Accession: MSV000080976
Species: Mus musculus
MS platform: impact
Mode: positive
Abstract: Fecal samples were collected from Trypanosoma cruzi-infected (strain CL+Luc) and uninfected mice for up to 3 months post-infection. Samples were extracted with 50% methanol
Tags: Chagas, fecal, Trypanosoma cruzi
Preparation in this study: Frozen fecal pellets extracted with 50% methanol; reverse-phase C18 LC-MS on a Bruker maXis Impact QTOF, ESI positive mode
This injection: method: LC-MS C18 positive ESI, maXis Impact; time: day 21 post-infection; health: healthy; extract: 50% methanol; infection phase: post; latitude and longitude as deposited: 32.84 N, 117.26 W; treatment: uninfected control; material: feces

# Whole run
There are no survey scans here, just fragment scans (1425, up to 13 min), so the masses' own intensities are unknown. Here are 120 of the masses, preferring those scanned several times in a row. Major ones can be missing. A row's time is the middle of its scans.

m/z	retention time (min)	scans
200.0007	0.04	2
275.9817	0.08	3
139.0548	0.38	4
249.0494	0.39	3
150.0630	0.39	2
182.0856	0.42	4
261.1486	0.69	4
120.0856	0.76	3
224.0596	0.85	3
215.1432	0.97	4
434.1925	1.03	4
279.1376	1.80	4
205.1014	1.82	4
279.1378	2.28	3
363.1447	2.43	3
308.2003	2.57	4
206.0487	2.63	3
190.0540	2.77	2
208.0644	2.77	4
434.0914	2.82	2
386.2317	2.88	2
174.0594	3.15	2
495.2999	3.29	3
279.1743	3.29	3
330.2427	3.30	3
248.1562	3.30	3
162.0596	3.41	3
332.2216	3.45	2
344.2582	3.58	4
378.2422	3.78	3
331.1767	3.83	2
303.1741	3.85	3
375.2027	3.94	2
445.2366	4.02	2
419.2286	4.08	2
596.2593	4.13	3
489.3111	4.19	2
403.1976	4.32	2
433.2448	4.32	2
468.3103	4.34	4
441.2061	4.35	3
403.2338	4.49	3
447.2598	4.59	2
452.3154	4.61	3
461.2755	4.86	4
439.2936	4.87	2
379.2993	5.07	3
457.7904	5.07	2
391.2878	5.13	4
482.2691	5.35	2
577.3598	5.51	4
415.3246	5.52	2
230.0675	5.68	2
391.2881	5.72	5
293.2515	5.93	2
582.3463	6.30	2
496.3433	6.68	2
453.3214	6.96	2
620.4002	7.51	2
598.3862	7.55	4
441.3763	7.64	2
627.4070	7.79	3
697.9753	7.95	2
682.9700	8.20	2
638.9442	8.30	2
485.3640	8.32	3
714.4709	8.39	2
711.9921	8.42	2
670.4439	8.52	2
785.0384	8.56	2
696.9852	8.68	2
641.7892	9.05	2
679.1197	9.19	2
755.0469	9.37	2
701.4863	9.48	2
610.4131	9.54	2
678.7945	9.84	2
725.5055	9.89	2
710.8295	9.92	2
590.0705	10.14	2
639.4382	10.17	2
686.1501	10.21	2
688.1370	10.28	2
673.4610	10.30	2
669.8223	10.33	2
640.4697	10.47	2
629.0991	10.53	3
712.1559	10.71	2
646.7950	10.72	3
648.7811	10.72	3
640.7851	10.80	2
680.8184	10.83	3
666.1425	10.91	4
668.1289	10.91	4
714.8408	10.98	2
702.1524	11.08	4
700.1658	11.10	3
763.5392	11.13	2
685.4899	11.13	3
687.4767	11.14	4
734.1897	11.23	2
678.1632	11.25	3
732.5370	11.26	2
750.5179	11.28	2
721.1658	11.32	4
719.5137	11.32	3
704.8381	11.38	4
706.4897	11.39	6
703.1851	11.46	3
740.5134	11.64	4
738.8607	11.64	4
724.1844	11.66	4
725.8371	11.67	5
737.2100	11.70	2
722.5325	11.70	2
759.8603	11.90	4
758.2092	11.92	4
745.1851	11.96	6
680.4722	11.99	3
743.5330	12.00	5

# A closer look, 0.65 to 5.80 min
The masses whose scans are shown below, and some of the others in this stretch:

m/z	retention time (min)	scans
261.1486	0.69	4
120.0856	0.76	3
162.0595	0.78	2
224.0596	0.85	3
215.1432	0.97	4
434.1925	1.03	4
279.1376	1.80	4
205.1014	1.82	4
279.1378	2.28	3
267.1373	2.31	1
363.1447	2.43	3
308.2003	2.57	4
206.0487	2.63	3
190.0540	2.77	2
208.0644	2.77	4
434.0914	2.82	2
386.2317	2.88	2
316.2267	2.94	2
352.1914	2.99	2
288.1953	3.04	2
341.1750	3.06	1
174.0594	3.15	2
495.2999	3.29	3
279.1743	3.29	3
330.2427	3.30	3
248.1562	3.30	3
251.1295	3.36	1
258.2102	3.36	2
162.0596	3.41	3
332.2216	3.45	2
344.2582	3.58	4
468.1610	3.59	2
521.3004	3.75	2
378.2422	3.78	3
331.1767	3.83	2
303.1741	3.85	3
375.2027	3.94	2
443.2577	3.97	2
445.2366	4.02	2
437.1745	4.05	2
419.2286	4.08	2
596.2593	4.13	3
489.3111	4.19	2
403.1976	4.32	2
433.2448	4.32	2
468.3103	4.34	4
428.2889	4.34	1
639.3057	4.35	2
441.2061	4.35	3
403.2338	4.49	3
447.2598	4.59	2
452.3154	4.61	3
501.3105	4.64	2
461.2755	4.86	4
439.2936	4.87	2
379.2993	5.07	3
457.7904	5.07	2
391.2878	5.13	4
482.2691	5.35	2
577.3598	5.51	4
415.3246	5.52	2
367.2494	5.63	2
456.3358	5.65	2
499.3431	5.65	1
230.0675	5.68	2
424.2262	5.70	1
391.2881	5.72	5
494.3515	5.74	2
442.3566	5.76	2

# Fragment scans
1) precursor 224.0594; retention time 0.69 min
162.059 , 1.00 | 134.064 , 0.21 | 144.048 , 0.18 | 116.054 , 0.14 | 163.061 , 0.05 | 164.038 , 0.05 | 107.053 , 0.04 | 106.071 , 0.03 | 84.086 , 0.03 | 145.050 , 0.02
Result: Ion formula probably C7H14NO5S+. Another ion of the same compound would help confirm this.

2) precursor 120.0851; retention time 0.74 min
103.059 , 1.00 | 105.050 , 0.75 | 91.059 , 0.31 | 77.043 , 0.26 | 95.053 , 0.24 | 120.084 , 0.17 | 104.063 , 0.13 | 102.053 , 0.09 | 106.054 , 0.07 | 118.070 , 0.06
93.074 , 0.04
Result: Ion formula probably C5H14NS+. The call may need more than this one scan.
Annotated peaks:
- 77.043 = C3H9S+ (loss of C2H5N)
- 91.059 = C4H11S+ (loss of CH3N)
- 103.059 = C5H11S+ (loss of NH3)
- 120.084 = C5H14NS+ precursor

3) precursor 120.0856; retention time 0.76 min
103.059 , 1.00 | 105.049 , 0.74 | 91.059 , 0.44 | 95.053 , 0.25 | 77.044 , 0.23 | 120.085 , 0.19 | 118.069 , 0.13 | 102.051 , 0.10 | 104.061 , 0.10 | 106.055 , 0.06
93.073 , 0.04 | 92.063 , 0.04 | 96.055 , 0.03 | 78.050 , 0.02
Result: Ion formula probably C5H14NS+. The call may need more than this one scan.
Annotated peaks:
- 77.044 = C3H9S+ (loss of C2H5N)
- 91.059 = C4H11S+ (loss of CH3N)
- 103.059 = C5H11S+ (loss of NH3)
- 120.085 = C5H14NS+ precursor

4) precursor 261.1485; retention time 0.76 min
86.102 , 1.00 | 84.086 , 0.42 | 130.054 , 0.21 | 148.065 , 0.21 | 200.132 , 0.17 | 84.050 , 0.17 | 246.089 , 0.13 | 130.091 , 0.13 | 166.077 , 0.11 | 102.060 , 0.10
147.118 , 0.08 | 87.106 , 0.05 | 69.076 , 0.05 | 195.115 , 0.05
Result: Ion formula probably C11H21N2O5+. This scan alone may not settle the call. Much of the strong signal is not assigned to this ion.

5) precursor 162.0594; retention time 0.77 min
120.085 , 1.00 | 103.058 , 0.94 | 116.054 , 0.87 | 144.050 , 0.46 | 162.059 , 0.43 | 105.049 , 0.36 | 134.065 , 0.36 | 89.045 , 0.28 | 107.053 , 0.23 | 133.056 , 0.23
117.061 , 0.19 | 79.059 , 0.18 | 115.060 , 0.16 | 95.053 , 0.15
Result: Ion C6H12NO2S+, likely [M+H]+ of C6H11NO2S; structure open. This scan alone may not settle the call.
Annotated peaks:
- 103.058 = C5H11S+ (loss of CHNO2)
- 107.053 = C4H11OS+ (loss of C2HNO)
- 116.054 = C5H10NS+ (loss of CH2O2)
- 134.065 = C5H12NOS+ (loss of CO)
- 162.059 = C6H12NO2S+ precursor

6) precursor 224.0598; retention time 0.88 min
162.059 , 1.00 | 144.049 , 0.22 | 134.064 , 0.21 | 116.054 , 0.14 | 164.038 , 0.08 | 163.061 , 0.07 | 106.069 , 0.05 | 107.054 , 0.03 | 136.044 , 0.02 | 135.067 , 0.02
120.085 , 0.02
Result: Ion formula probably C7H14NO5S+. Another ion of the same compound would help confirm this.
Annotated peaks:
- 106.069 = C4H12NS+
- 116.054 = C5H10NS+
- 134.064 = C5H12NOS+ (loss of C2H2O4)
- 144.049 = C6H10NOS+ (loss of CH4O4)
- 162.059 = C6H12NO2S+ (loss of CH2O3)

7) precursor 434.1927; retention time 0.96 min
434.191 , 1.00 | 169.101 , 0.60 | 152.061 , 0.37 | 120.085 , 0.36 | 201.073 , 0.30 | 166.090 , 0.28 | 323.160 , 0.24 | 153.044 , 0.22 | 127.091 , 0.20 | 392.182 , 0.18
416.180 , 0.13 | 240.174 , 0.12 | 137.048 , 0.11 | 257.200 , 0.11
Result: Ion C17H32N5O4S2+, likely [M+H]+ of C17H31N5O4S2; structure open. This scan alone may not settle the call.
Annotated peaks:
- 120.085 = C5H14NS+
- 137.048 = C5H5N4O+
- 153.044 = C7H7NO3+•
- 240.174 = C12H22N3O2+
- 257.200 = C12H25N4O2+
- 323.160 = C12H27N4O2S2+
- 392.182 = C15H30N5O3S2+ (loss of C2H2O)
- 416.180 = C17H30N5O3S2+ (loss of H2O)
- 434.191 = C17H32N5O4S2+ precursor

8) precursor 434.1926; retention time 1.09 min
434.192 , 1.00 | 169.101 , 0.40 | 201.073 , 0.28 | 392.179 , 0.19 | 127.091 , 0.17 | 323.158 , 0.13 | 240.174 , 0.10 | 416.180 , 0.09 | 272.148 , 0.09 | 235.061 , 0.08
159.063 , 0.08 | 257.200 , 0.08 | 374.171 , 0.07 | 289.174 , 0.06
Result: Ion C17H32N5O4S2+, likely [M+H]+ of C17H31N5O4S2; structure open.
Annotated peaks:
- 257.200 = C12H25N4O2+
- 374.171 = C15H28N5O2S2+ (loss of C2H4O2)
- 416.180 = C17H30N5O3S2+ (loss of H2O)
- 434.192 = C17H32N5O4S2+ precursor

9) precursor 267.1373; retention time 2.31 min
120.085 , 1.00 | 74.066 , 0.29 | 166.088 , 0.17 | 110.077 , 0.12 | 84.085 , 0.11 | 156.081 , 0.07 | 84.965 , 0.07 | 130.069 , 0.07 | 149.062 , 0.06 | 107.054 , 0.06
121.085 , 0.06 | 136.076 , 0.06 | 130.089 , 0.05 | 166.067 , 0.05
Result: The ion is C13H19N2O4+. Much of the strong signal is not assigned to this ion.

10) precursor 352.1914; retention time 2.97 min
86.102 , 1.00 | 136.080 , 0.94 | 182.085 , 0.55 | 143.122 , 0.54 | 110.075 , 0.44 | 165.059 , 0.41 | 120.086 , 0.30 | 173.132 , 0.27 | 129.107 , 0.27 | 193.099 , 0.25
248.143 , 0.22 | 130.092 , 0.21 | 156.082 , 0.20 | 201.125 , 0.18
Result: Ion formula probably C17H26N3O5+. This scan alone may not settle the call. Much of the strong signal is not assigned to this ion.

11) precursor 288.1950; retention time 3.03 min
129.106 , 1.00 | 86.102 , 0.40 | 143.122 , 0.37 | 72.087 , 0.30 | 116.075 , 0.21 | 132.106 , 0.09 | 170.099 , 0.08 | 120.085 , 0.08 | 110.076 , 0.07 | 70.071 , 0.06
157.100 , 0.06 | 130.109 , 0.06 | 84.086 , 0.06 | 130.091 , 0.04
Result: Ion C13H26N3O4+, likely [M+H]+ of C13H25N3O4; structure open. Much of the strong signal is not assigned to this ion.

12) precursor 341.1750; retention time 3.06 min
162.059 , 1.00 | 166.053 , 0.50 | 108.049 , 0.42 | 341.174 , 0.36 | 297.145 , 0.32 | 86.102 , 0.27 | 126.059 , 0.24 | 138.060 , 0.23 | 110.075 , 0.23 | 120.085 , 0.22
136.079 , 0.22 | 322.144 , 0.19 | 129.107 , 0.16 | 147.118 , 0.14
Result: No confident formula. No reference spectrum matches.

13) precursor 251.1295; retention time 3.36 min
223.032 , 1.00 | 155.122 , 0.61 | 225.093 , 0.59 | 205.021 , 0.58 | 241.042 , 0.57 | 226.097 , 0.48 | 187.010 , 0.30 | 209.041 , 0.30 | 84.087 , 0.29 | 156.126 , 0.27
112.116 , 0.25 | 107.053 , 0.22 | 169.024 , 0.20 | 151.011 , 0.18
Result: No confident formula. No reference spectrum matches.

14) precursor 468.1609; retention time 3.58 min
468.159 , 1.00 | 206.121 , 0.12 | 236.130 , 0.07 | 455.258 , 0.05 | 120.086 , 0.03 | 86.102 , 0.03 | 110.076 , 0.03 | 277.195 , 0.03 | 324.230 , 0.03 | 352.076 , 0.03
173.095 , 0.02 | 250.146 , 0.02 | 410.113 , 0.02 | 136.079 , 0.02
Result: No confident formula. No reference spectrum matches.

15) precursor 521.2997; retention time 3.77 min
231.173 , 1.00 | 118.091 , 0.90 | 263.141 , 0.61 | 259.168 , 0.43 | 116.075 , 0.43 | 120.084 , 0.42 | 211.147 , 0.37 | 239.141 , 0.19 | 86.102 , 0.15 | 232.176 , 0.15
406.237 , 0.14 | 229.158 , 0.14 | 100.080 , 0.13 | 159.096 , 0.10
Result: Ion formula probably C26H41N4O7+.
Annotated peaks:
- 211.147 = C11H19N2O2+
- 229.158 = C11H21N2O3+
- 231.173 = C11H23N2O3+
- 239.141 = C12H19N2O3+
- 259.168 = C12H23N2O4+
- 263.141 = C14H19N2O3+
- 406.237 = C21H32N3O5+

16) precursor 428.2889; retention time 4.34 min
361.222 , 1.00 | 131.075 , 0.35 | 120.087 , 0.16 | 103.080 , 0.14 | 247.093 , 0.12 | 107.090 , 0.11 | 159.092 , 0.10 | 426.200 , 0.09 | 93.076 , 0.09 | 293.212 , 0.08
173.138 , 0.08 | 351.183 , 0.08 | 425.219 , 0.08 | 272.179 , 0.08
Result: Ion formula probably C19H42NO9+. Another ion of the same compound would help confirm this.

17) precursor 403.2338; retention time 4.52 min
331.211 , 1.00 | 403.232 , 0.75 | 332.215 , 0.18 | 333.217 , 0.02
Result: Ion C18H36NaO8+, likely [M+Na]+ of C18H36O8; structure open.
Annotated peaks:
- 331.211 = C15H32NaO6+ (loss of C3H4O2)
- 403.232 = C18H36NaO8+ precursor

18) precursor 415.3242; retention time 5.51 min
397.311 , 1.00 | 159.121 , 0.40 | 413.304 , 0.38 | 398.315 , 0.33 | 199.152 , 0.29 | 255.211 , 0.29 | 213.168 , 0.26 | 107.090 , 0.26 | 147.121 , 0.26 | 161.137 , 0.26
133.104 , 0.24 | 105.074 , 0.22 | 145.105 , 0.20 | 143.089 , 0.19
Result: The ion is C27H43O3+. This scan alone may not settle the call. Much of the strong signal is not assigned to this ion.

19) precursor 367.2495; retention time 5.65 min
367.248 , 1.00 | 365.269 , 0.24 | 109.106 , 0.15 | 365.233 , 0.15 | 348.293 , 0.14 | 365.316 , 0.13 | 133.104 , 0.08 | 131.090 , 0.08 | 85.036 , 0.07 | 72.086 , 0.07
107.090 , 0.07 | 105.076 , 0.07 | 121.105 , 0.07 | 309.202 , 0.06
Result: No confident formula. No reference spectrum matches.

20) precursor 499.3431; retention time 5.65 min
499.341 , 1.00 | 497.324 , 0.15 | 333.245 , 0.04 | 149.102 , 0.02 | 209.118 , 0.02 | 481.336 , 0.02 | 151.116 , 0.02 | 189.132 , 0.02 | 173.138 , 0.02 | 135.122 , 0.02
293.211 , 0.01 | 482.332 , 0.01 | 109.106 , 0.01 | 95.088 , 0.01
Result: Ion formula probably C29H48NaO5+.

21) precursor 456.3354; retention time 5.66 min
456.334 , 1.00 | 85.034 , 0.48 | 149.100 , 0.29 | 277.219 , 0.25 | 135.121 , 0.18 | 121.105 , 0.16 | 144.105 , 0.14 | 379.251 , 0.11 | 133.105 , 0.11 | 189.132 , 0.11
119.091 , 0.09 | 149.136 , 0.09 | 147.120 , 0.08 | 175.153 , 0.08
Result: Ion formula probably C25H46NO6+. Much of the strong signal is not assigned to this ion.

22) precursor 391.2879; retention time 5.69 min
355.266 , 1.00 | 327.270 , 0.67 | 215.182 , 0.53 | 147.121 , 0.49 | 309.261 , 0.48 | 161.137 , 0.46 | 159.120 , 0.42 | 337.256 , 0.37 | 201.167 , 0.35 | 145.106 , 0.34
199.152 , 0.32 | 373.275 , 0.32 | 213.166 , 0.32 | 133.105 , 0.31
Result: The ion is C24H39O4+. This scan alone may not settle the call. Much of the strong signal is not assigned to this ion.

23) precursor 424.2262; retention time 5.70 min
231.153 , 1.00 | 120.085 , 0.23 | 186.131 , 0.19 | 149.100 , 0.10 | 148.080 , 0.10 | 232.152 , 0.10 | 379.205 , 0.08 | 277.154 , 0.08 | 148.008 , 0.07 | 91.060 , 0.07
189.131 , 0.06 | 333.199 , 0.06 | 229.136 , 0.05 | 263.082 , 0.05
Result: The ion is C24H30N3O4+. This scan alone may not settle the call.
Annotated peaks:
- 229.136 = C14H17N2O+
- 231.153 = C14H19N2O+
- 263.082 = C16H11N2O2+
- 333.199 = C22H25N2O+ (loss of C2H5NO3)
- 379.205 = C23H27N2O3+ (loss of CH3NO)

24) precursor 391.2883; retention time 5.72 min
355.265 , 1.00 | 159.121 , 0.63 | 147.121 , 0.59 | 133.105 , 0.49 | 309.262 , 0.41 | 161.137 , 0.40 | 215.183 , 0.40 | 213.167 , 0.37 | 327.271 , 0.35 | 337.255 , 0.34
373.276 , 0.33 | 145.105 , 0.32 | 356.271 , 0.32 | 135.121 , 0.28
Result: The ion is C24H39O4+. This scan alone may not settle the call. Much of the strong signal is not assigned to this ion.

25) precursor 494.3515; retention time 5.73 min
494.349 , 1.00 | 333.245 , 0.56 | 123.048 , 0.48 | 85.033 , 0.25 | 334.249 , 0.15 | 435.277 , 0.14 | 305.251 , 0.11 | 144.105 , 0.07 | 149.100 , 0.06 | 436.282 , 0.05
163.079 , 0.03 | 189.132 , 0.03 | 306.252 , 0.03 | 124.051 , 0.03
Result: Ion formula probably C28H48NO6+. This scan alone may not settle the call.

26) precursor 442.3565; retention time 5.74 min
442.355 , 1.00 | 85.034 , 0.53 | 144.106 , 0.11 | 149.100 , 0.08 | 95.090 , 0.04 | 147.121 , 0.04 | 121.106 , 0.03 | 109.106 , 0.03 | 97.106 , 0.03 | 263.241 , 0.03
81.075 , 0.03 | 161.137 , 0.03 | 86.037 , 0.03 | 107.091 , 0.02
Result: Ion formula probably C25H48NO5+.

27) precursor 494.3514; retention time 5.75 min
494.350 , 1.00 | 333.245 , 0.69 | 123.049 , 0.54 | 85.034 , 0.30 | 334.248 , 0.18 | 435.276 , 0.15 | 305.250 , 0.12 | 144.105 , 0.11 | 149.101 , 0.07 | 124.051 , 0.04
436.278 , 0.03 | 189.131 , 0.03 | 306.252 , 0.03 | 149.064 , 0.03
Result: Ion formula probably C28H48NO6+. This scan alone may not settle the call.

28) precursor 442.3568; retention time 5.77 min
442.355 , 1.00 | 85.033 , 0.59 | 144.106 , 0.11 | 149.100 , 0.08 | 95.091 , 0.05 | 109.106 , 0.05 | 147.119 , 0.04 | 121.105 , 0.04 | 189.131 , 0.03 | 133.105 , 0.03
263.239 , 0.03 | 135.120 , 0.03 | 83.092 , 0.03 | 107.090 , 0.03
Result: Ion formula probably C25H48NO5+.

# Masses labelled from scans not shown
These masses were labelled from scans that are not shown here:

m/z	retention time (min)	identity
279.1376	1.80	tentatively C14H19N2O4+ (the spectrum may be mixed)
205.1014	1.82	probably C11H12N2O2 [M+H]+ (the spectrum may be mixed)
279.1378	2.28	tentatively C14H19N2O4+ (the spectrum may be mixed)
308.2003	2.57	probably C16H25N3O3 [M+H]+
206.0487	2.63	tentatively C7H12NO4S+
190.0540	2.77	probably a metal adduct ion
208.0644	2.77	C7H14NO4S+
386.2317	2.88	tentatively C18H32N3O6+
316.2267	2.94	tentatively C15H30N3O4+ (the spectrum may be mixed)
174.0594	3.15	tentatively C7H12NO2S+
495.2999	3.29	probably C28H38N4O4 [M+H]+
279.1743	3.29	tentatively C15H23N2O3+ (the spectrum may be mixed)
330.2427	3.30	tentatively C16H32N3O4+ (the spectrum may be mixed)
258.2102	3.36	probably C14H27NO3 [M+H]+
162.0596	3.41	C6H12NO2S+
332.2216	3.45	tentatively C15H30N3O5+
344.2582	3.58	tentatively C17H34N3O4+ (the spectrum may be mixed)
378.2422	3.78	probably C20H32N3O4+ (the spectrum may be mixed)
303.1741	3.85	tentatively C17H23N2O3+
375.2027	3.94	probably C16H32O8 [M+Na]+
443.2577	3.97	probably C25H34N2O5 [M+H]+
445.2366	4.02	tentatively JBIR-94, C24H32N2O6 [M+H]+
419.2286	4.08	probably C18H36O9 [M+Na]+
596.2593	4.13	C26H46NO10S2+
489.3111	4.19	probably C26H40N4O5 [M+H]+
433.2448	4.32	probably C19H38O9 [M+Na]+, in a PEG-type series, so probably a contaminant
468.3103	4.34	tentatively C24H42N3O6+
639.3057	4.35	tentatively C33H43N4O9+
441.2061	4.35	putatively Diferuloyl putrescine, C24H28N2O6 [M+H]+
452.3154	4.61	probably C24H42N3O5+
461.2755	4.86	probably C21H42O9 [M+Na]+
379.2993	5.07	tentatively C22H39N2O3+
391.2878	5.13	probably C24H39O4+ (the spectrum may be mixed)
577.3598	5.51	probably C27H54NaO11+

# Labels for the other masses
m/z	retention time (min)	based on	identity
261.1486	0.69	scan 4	tentatively C11H21N2O5+ (the spectrum may be mixed)
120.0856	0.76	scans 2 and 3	tentatively C5H14NS+
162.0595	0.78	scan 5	probably C6H11NO2S [M+H]+
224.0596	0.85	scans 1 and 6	tentatively C7H14NO5S+
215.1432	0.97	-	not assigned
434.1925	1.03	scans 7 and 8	probably C17H31N5O4S2 [M+H]+
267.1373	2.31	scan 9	probably C13H19N2O4+ (the spectrum may be mixed)
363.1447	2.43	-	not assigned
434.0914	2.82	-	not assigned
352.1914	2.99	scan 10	tentatively C17H26N3O5+ (the spectrum may be mixed)
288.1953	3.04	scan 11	probably C13H25N3O4 [M+H]+ (the spectrum may be mixed)
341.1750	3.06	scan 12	not assigned
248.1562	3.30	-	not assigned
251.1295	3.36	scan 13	not assigned
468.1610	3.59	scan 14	not assigned
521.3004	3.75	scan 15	tentatively C26H41N4O7+
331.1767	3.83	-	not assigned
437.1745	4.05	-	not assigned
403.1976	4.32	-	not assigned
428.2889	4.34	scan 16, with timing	probably [M+NH4]+ of the molecule that gives 433.2448 (C19H38O9), in a PEG-type series, so probably a contaminant
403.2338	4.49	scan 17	probably C18H36O8 [M+Na]+
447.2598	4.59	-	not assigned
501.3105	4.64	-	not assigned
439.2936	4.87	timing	probably [M+H]+ of the molecule that gives 461.2755 (C21H42O9)
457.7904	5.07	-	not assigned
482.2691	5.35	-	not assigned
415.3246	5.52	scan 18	probably C27H43O3+ (the spectrum may be mixed)
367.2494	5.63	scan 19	not assigned
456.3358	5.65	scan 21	tentatively C25H46NO6+ (the spectrum may be mixed)
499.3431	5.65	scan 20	tentatively C29H48NaO5+
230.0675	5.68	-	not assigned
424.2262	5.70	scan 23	probably C24H30N3O4+
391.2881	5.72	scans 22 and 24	probably C24H39O4+ (the spectrum may be mixed)
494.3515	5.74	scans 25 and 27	tentatively C28H48NO6+
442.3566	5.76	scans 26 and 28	tentatively C25H48NO5+

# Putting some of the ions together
- At 4.32 min, 2 masses probably come from one molecule, C19H38O9, in a PEG-type series, so probably a contaminant: 433.2448 [M+Na]+ and 428.2889 [M+NH4]+.
- At 4.86 min, 2 masses probably come from one molecule, C21H42O9: 461.2755 [M+Na]+ and 439.2936 [M+H]+.